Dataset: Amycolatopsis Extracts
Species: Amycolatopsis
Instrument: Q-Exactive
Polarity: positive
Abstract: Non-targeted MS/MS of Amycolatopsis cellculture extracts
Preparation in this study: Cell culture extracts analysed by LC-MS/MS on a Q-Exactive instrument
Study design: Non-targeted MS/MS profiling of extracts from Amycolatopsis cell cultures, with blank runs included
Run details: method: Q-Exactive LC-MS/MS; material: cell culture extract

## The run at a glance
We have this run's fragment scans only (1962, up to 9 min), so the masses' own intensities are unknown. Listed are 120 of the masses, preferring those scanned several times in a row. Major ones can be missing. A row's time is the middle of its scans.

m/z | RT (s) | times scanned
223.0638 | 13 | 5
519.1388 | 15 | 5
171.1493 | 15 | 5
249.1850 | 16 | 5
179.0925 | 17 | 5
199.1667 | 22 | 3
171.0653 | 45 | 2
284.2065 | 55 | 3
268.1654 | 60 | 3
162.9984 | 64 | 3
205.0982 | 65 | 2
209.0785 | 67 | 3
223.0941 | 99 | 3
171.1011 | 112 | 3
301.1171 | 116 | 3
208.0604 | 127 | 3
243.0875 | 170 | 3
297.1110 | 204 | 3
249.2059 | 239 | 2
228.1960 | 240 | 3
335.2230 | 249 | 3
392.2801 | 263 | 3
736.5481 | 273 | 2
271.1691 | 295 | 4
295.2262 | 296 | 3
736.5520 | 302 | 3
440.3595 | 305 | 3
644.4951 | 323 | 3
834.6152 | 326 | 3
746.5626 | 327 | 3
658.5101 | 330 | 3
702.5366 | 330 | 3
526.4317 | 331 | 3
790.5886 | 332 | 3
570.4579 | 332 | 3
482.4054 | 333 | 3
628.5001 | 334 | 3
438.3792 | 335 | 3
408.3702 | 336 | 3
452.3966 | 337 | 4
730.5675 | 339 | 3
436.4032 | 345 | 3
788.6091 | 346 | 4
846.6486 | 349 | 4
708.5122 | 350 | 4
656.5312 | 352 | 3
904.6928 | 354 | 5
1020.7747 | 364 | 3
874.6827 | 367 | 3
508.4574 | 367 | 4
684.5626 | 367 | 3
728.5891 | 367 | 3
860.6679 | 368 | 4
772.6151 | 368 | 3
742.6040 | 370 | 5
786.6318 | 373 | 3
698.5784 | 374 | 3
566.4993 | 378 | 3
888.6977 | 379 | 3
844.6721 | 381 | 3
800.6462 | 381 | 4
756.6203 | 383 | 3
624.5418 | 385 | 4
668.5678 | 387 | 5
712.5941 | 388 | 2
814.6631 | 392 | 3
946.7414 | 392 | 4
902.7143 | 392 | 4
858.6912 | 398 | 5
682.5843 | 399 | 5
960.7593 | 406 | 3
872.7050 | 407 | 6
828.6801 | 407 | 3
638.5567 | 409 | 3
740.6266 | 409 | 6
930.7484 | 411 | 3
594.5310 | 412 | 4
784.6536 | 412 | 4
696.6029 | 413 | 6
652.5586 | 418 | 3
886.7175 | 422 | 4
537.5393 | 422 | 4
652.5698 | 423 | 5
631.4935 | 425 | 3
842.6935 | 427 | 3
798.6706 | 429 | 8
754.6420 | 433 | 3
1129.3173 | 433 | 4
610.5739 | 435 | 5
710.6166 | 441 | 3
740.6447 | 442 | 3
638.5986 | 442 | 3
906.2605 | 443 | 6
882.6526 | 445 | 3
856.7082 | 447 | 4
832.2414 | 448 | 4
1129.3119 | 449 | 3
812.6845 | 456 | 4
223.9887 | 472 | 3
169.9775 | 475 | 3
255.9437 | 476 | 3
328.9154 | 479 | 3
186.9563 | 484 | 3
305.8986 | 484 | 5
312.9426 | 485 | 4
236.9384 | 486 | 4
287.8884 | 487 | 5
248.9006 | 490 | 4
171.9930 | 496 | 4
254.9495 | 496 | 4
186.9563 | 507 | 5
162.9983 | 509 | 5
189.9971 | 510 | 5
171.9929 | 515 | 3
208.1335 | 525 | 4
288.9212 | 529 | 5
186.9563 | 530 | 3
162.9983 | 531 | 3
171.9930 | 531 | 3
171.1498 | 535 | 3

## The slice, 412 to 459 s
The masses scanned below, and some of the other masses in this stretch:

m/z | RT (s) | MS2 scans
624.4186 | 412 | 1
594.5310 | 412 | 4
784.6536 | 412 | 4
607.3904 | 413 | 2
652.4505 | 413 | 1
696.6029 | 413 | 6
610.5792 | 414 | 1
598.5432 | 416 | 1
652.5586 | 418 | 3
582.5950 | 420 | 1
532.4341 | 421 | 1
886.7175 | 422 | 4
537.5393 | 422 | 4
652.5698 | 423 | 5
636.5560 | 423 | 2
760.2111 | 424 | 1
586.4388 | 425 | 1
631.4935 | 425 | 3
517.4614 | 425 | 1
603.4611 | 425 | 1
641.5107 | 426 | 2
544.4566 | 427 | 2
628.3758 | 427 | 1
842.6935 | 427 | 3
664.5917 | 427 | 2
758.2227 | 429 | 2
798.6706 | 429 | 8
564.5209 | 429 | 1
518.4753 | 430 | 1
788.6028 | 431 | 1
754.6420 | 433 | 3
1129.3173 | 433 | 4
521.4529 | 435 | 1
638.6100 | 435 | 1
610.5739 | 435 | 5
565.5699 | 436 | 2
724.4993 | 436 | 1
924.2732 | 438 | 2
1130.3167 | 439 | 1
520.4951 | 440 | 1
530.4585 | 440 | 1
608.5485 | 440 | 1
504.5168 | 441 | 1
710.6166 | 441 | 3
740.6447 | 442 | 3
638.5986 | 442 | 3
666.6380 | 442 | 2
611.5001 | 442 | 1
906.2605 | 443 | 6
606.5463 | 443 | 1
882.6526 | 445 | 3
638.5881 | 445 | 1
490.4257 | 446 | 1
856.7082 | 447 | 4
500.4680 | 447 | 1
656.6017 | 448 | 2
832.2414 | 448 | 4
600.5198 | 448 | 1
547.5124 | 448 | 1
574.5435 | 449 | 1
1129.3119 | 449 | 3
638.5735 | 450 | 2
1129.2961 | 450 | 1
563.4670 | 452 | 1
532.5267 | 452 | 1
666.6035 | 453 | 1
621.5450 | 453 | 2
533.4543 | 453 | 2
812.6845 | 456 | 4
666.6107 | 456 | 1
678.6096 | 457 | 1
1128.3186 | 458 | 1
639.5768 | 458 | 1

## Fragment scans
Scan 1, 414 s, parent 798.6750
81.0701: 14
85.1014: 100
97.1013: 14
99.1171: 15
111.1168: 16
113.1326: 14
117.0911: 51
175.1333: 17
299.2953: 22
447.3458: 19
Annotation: Low-mass fragments fit 113.1326 C8H17+, 111.1168 C8H15+, 99.1171 C7H15+, 97.1013 C7H13+, 85.1014 C6H13+, 81.0701 C6H9+.

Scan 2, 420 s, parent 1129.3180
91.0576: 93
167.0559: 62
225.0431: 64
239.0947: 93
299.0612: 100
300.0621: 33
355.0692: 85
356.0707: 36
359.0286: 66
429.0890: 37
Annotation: Reads as siloxane background ion. (p = 0.95)

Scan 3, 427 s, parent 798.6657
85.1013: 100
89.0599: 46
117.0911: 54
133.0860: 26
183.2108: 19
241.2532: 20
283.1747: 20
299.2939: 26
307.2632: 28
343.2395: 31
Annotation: Low-mass fragments fit 89.0599 C4H9O2+, 85.1013 C6H13+. Often a marker: 89.0599 (polyethylene glycol unit); isomers are possible.

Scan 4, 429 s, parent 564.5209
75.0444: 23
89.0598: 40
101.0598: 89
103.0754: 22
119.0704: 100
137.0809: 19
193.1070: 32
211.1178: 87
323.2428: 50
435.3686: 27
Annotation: Ion formula probably C32H70NO6+. (p = 0.74).
Peak formulas, by exact mass:
- 75.0444 C3H7O2+
- 101.0598 C5H9O2+
- 103.0754 C5H11O2+
- 119.0704 C5H11O3+
- 137.0809 C5H13O4+
- 193.1070 C8H17O5+
- 211.1178 C8H19O6+
- 323.2428 C16H35O6+
- 435.3686 C24H51O6+

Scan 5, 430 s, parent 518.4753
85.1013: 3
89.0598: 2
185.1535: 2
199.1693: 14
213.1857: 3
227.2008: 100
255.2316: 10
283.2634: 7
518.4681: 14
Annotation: Ion C30H64NO5+, likely [M+NH4]+ of C30H60O5; structure open. (p = 0.97). Likely class: Fatty Acyls.
Ranked candidates for C30H60O5 [M+NH4]+:
- 2-[2-(2-dodecoxyethoxy)ethoxy]ethyl dodecanoate, CCCCCCCCCCCCOCCOCCOCCOC(=O)CCCCCCCCCCC, p=0.45
- 2-[2-(2-tetradecoxyethoxy)ethoxy]ethyl decanoate, CCCCCCCCCCCCCCOCCOCCOCCOC(=O)CCCCCCCCC, p=0.06
- CCCCCCCCCCCCCCCCCCCCCCCC(=O)OCCOCCOCCO (in silico), p=0.05
- none of these, p=0.44
Peak formulas, by exact mass:
- 199.1693 C12H23O2+
- 227.2008 C14H27O2+
- 255.2316 C16H31O2+
- 283.2634 C18H35O2+

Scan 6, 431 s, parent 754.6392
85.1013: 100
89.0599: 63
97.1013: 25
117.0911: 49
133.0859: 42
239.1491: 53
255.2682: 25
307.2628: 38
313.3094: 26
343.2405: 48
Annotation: Ion C41H88NO10+, likely [M+NH4]+ of C41H84O10; structure open. (p = 0.81).
Ranked candidates for C41H84O10 [M+NH4]+:
- CCCCCCCCCCCCCCOCC(C)OCC(C)OCC(C)OCC(C)OCC(C)OCC(C)OCC(C)OCC(C)OCC(C)O (in silico), p=0.20
- none of these, p=0.80
Peak formulas, by exact mass:
- 85.1013 C6H13+
- 97.1013 C7H13+
- 117.0911 C6H13O2+
- 239.1491 C10H23O6+
- 255.2682 C17H35O+
- 307.2628 C20H35O2+
- 313.3094 C20H41O2+

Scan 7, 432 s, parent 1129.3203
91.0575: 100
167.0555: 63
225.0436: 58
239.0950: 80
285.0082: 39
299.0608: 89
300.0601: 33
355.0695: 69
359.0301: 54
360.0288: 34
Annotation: Reads as siloxane background ion. (p = 0.95)

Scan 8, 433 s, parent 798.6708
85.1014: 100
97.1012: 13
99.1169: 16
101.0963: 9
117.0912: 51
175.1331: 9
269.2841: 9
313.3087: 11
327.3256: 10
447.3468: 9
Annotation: Low-mass fragments fit 99.1169 C7H15+, 97.1012 C7H13+, 85.1014 C6H13+.

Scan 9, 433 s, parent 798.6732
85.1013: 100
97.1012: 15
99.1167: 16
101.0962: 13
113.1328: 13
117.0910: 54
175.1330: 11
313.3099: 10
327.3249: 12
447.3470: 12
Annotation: Low-mass fragments fit 113.1328 C8H17+, 99.1167 C7H15+, 97.1012 C7H13+, 85.1013 C6H13+.

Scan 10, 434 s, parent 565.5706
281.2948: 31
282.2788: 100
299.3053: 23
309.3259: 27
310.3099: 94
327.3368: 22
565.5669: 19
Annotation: Likely N-[2-(hexadecanoylamino)ethyl]octadecanamide, CCCCCCCCCCCCCCCCCC(=O)NCCNC(=O)CCCCCCCCCCCCCCC or a close isomer (C36H72N2O2, [M+H]+). (p = 0.73). Likely class: Fatty Acyls.
Peak formulas, by exact mass:
- 281.2948 C18H37N2+
- 282.2788 C18H36NO+
- 299.3053 C18H39N2O+
- 309.3259 C20H41N2+
- 310.3099 C20H40NO+
- 327.3368 C20H43N2O+
- 565.5669 precursor

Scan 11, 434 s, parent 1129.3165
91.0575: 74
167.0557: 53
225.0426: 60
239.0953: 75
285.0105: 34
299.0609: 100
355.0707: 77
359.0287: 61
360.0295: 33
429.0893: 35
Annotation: Reads as siloxane background ion. (p = 0.95)

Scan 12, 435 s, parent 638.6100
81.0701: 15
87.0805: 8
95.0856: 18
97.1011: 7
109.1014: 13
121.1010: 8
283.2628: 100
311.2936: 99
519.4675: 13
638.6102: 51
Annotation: The ion is C40H80NO4+. (p = 0.95).
Peak formulas, by exact mass:
- 81.0701 C6H9+
- 87.0805 C5H11O+
- 95.0856 C7H11+
- 97.1011 C7H13+
- 109.1014 C8H13+
- 121.1010 C9H13+
- 283.2628 C18H35O2+
- 311.2936 C20H39O2+
- 638.6102 precursor

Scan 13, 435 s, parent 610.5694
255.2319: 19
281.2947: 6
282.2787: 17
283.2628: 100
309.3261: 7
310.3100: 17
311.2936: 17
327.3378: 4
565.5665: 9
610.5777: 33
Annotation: Tentative formulas, best first: C38H77NO2P+ 0.09.

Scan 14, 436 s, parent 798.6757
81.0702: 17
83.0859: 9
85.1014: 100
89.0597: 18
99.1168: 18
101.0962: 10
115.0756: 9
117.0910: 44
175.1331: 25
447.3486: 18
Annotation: Low-mass fragments fit 99.1168 C7H15+, 89.0597 C4H9O2+, 85.1014 C6H13+, 83.0859 C6H11+, 81.0702 C6H9+. Often a marker: 89.0597 (polyethylene glycol unit); isomers are possible.

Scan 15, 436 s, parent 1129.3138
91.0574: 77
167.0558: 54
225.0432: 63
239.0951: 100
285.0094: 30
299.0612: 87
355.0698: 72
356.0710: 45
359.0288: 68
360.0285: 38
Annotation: Reads as siloxane background ion. (p = 0.95)

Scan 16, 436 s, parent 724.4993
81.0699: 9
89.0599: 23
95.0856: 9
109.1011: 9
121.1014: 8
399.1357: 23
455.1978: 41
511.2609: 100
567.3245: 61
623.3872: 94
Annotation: Low-mass fragments fit 121.1014 C9H13+, 109.1011 C8H13+, 95.0856 C7H11+, 89.0599 C4H9O2+, 81.0699 C6H9+. Often a marker: 89.0599 (polyethylene glycol unit); isomers are possible.

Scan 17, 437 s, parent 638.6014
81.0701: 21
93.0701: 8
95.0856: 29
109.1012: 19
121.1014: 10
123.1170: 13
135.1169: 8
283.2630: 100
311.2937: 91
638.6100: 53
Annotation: Low-mass fragments fit 135.1169 C10H15+, 123.1170 C9H15+, 121.1014 C9H13+, 109.1012 C8H13+, 95.0856 C7H11+, 93.0701 C7H9+, 81.0701 C6H9+.

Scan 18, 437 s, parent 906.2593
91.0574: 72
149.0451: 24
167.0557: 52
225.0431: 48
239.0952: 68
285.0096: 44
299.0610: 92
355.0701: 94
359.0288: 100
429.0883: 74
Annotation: Reads as siloxane background ion. (p = 0.95)

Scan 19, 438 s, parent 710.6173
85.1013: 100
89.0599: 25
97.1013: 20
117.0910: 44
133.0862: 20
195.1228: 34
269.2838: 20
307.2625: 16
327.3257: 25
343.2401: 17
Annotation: Low-mass fragments fit 97.1013 C7H13+, 89.0599 C4H9O2+, 85.1013 C6H13+. Often a marker: 89.0599 (polyethylene glycol unit); isomers are possible.

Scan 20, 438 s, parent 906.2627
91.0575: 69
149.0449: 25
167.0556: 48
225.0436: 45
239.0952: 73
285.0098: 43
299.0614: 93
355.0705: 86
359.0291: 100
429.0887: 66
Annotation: Reads as siloxane background ion. (p = 0.95)

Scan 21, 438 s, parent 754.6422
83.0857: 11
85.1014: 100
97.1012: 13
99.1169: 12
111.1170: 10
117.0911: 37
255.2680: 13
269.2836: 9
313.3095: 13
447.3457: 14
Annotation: Ion C41H88NO10+, likely [M+NH4]+ of C41H84O10; structure open. (p = 0.85).
Ranked candidates for C41H84O10 [M+NH4]+:
- CCCCCCCCCCCCCCOCC(C)OCC(C)OCC(C)OCC(C)OCC(C)OCC(C)OCC(C)OCC(C)OCC(C)O (in silico), p=0.20
- none of these, p=0.80
Peak formulas, by exact mass:
- 83.0857 C6H11+
- 85.1014 C6H13+
- 97.1012 C7H13+
- 99.1169 C7H15+
- 111.1170 C8H15+
- 117.0911 C6H13O2+
- 255.2680 C17H35O+
- 269.2836 C18H37O+
- 313.3095 C20H41O2+

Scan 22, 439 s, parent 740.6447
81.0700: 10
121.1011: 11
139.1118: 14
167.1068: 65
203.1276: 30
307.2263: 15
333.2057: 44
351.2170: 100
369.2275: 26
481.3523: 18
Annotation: Low-mass fragments fit 121.1011 C9H13+, 81.0700 C6H9+. Tentative formulas, best first: C44H86NO7+ 0.23.

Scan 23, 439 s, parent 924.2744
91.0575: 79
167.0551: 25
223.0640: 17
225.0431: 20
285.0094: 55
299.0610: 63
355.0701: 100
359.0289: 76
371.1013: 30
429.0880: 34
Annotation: Reads as siloxane background ion. (p = 0.95)

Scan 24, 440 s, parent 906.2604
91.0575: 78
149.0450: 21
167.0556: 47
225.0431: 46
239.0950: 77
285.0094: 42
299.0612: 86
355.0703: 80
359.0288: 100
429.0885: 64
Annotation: Reads as siloxane background ion. (p = 0.95)

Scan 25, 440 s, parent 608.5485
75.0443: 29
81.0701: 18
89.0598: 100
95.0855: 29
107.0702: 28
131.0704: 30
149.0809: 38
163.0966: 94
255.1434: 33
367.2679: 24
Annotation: Ion C34H74NO7+, likely [M+NH4]+ of C34H70O7; structure open. (p = 0.84).
Peak formulas, by exact mass:
- 75.0443 C3H7O2+
- 81.0701 C6H9+
- 95.0855 C7H11+
- 107.0702 C4H11O3+
- 131.0704 C6H11O3+
- 149.0809 C6H13O4+
- 163.0966 C7H15O4+
- 255.1434 C10H23O7+
- 367.2679 C18H39O7+

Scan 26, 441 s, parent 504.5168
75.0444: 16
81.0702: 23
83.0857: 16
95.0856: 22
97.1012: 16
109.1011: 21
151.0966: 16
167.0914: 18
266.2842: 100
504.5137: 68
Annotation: [M+H]+ of C34H65NO; a weak lead is N-[(9Z,12Z)-octadeca-9,12-dienyl]hexadecanamide, CCCCCC=CCC=CCCCCCCCCNC(=O)CCCCCCCCCCCCCCC or something close to it. (p = 0.59).
Peak formulas, by exact mass:
- 81.0702 C6H9+
- 83.0857 C6H11+
- 95.0856 C7H11+
- 97.1012 C7H13+
- 109.1011 C8H13+
- 266.2842 C18H36N+
- 504.5137 precursor

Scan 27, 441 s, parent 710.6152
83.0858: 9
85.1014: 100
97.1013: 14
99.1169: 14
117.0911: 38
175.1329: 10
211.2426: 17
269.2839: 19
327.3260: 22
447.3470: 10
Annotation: Ion formula probably C39H84NO9+. (p = 0.54).
Peak formulas, by exact mass:
- 83.0858 C6H11+
- 85.1014 C6H13+
- 97.1013 C7H13+
- 99.1169 C7H15+
- 117.0911 C6H13O2+
- 175.1329 C9H19O3+
- 211.2426 C15H31+
- 269.2839 C18H37O+
- 327.3260 C21H43O2+

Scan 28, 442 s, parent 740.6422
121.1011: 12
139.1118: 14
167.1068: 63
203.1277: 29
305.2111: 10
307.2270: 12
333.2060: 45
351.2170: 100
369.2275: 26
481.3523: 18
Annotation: Ion formula probably C44H86NO7+.
Peak formulas, by exact mass:
- 121.1011 C9H13+
- 139.1118 C9H15O+
- 167.1068 C10H15O2+
- 203.1277 C10H19O4+
- 305.2111 C19H29O3+
- 307.2270 C19H31O3+
- 333.2060 C20H29O4+
- 351.2170 C20H31O5+
- 369.2275 C20H33O6+

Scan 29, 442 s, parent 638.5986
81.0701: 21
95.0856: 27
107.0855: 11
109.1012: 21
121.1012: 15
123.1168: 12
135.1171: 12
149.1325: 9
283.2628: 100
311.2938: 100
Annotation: Low-mass fragments fit 149.1325 C11H17+, 135.1171 C10H15+, 123.1168 C9H15+, 121.1012 C9H13+, 109.1012 C8H13+, 107.0855 C8H11+, 95.0856 C7H11+, 81.0701 C6H9+.

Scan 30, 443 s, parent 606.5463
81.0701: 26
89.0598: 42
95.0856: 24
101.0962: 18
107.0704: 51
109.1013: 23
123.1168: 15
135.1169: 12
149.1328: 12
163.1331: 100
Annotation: Ion formula probably C38H72NO4+. (p = 0.61).
Peak formulas, by exact mass:
- 81.0701 C6H9+
- 95.0856 C7H11+
- 101.0962 C6H13O+
- 107.0704 C4H11O3+
- 109.1013 C8H13+
- 123.1168 C9H15+
- 135.1169 C10H15+
- 149.1328 C11H17+
- 163.1331 C8H19O3+

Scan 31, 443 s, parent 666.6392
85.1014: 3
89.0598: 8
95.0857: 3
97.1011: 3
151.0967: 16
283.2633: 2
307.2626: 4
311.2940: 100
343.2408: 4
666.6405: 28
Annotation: Ion formula probably C42H84NO4+.
Peak formulas, by exact mass:
- 151.0967 C6H15O4+
- 311.2940 C20H39O2+
- 666.6405 precursor

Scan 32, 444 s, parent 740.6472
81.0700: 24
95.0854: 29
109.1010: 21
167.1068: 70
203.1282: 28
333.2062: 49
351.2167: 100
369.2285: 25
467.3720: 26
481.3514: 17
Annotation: Low-mass fragments fit 109.1010 C8H13+, 95.0854 C7H11+, 81.0700 C6H9+.

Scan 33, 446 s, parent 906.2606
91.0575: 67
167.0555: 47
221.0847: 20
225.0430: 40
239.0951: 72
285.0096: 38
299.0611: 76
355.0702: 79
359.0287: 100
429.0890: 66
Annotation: Reads as siloxane background ion. (p = 0.95)

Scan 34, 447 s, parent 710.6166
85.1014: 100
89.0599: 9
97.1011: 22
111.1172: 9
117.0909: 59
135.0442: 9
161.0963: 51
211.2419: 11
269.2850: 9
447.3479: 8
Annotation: Low-mass fragments fit 111.1172 C8H15+, 97.1011 C7H13+, 89.0599 C4H9O2+, 85.1014 C6H13+.

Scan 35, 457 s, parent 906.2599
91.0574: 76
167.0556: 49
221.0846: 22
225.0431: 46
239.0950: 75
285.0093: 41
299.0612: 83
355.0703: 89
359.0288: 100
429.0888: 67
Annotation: Reads as siloxane background ion. (p = 0.95)

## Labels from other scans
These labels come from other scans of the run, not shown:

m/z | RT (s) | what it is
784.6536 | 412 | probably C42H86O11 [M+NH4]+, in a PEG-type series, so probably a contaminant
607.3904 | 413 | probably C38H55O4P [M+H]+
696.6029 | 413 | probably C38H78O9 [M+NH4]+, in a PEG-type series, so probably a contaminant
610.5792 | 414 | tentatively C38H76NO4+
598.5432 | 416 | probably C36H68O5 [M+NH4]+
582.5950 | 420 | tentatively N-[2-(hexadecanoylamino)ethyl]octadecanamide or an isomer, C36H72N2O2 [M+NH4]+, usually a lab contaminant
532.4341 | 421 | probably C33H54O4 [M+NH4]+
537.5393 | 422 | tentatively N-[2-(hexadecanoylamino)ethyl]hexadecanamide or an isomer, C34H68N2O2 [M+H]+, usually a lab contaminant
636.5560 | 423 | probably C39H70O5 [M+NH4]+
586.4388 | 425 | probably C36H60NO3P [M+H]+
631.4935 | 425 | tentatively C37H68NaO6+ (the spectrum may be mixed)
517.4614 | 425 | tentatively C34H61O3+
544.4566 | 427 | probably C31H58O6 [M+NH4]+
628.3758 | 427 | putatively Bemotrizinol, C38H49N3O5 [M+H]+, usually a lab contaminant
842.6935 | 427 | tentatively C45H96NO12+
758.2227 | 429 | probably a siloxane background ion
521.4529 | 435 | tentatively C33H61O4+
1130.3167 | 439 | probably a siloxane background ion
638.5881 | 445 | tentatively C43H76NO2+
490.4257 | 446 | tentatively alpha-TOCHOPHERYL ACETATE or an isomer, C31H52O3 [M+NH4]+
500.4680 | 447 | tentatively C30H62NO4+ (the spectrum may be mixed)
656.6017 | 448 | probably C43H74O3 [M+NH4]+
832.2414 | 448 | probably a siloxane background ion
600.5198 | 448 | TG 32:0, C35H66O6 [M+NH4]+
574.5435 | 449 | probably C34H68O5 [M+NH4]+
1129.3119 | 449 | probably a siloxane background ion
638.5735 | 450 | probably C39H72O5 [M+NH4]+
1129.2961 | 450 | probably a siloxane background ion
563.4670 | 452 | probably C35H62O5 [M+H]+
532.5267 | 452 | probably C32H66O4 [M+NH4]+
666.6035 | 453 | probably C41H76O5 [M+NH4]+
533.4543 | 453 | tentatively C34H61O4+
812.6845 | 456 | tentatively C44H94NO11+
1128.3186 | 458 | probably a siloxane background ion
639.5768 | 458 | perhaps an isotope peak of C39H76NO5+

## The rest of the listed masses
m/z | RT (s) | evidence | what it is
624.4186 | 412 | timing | probably [M+NH4]+ of the molecule that gives 607.3904 (C38H55O4P)
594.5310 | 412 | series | likely an ethoxylated polymer, one of a series 44.026 Da apart in neutral mass
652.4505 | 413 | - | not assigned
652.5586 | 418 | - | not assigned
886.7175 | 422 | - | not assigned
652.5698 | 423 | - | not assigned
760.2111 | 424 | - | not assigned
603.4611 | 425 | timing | probably [M+NH4]+ of the molecule that gives 586.4388 (C36H60NO3P)
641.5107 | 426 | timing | probably [M+Na]+ of the molecule that gives 636.5560 (C39H70O5)
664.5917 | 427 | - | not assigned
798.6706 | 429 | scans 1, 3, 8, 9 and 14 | not assigned
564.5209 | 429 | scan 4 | tentatively C32H70NO6+
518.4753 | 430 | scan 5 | probably C30H60O5 [M+NH4]+
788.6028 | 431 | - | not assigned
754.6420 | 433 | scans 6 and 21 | probably C41H84O10 [M+NH4]+
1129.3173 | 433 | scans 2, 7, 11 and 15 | probably a siloxane background ion
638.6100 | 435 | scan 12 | C40H80NO4+
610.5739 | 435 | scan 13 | not assigned
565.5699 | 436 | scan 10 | likely N-[2-(hexadecanoylamino)ethyl]octadecanamide or an isomer, C36H72N2O2 [M+H]+, usually a lab contaminant
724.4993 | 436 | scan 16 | not assigned
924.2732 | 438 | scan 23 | probably a siloxane background ion
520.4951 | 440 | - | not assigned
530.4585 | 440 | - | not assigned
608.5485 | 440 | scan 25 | probably C34H70O7 [M+NH4]+
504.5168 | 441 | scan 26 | tentatively N-[(9Z,12Z)-octadeca-9,12-dienyl]hexadecanamide or an isomer, C34H65NO [M+H]+
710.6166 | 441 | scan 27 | tentatively C39H84NO9+
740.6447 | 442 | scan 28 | tentatively C44H86NO7+
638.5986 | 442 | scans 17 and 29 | not assigned
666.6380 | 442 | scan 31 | tentatively C42H84NO4+
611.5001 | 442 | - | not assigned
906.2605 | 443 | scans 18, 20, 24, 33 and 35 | probably a siloxane background ion
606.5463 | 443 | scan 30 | tentatively C38H72NO4+
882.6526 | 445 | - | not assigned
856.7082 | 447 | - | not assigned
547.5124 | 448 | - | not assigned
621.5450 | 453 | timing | probably [M+H]+ of the molecule that gives 638.5735 (C39H72O5)
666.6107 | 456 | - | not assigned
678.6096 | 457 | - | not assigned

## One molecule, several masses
- At 413 s, 2 masses probably come from one molecule, C38H55O4P: 607.3904 [M+H]+ and 624.4186 [M+NH4]+.
- At 423 s, 2 masses probably come from one molecule, C39H70O5: 636.5560 [M+NH4]+ and 641.5107 [M+Na]+.
- At 425 s, 2 masses probably come from one molecule, C36H60NO3P: 586.4388 [M+H]+ and 603.4611 [M+NH4]+.
- At 450 s, 2 masses probably come from one molecule, C39H72O5: 638.5735 [M+NH4]+ and 621.5450 [M+H]+.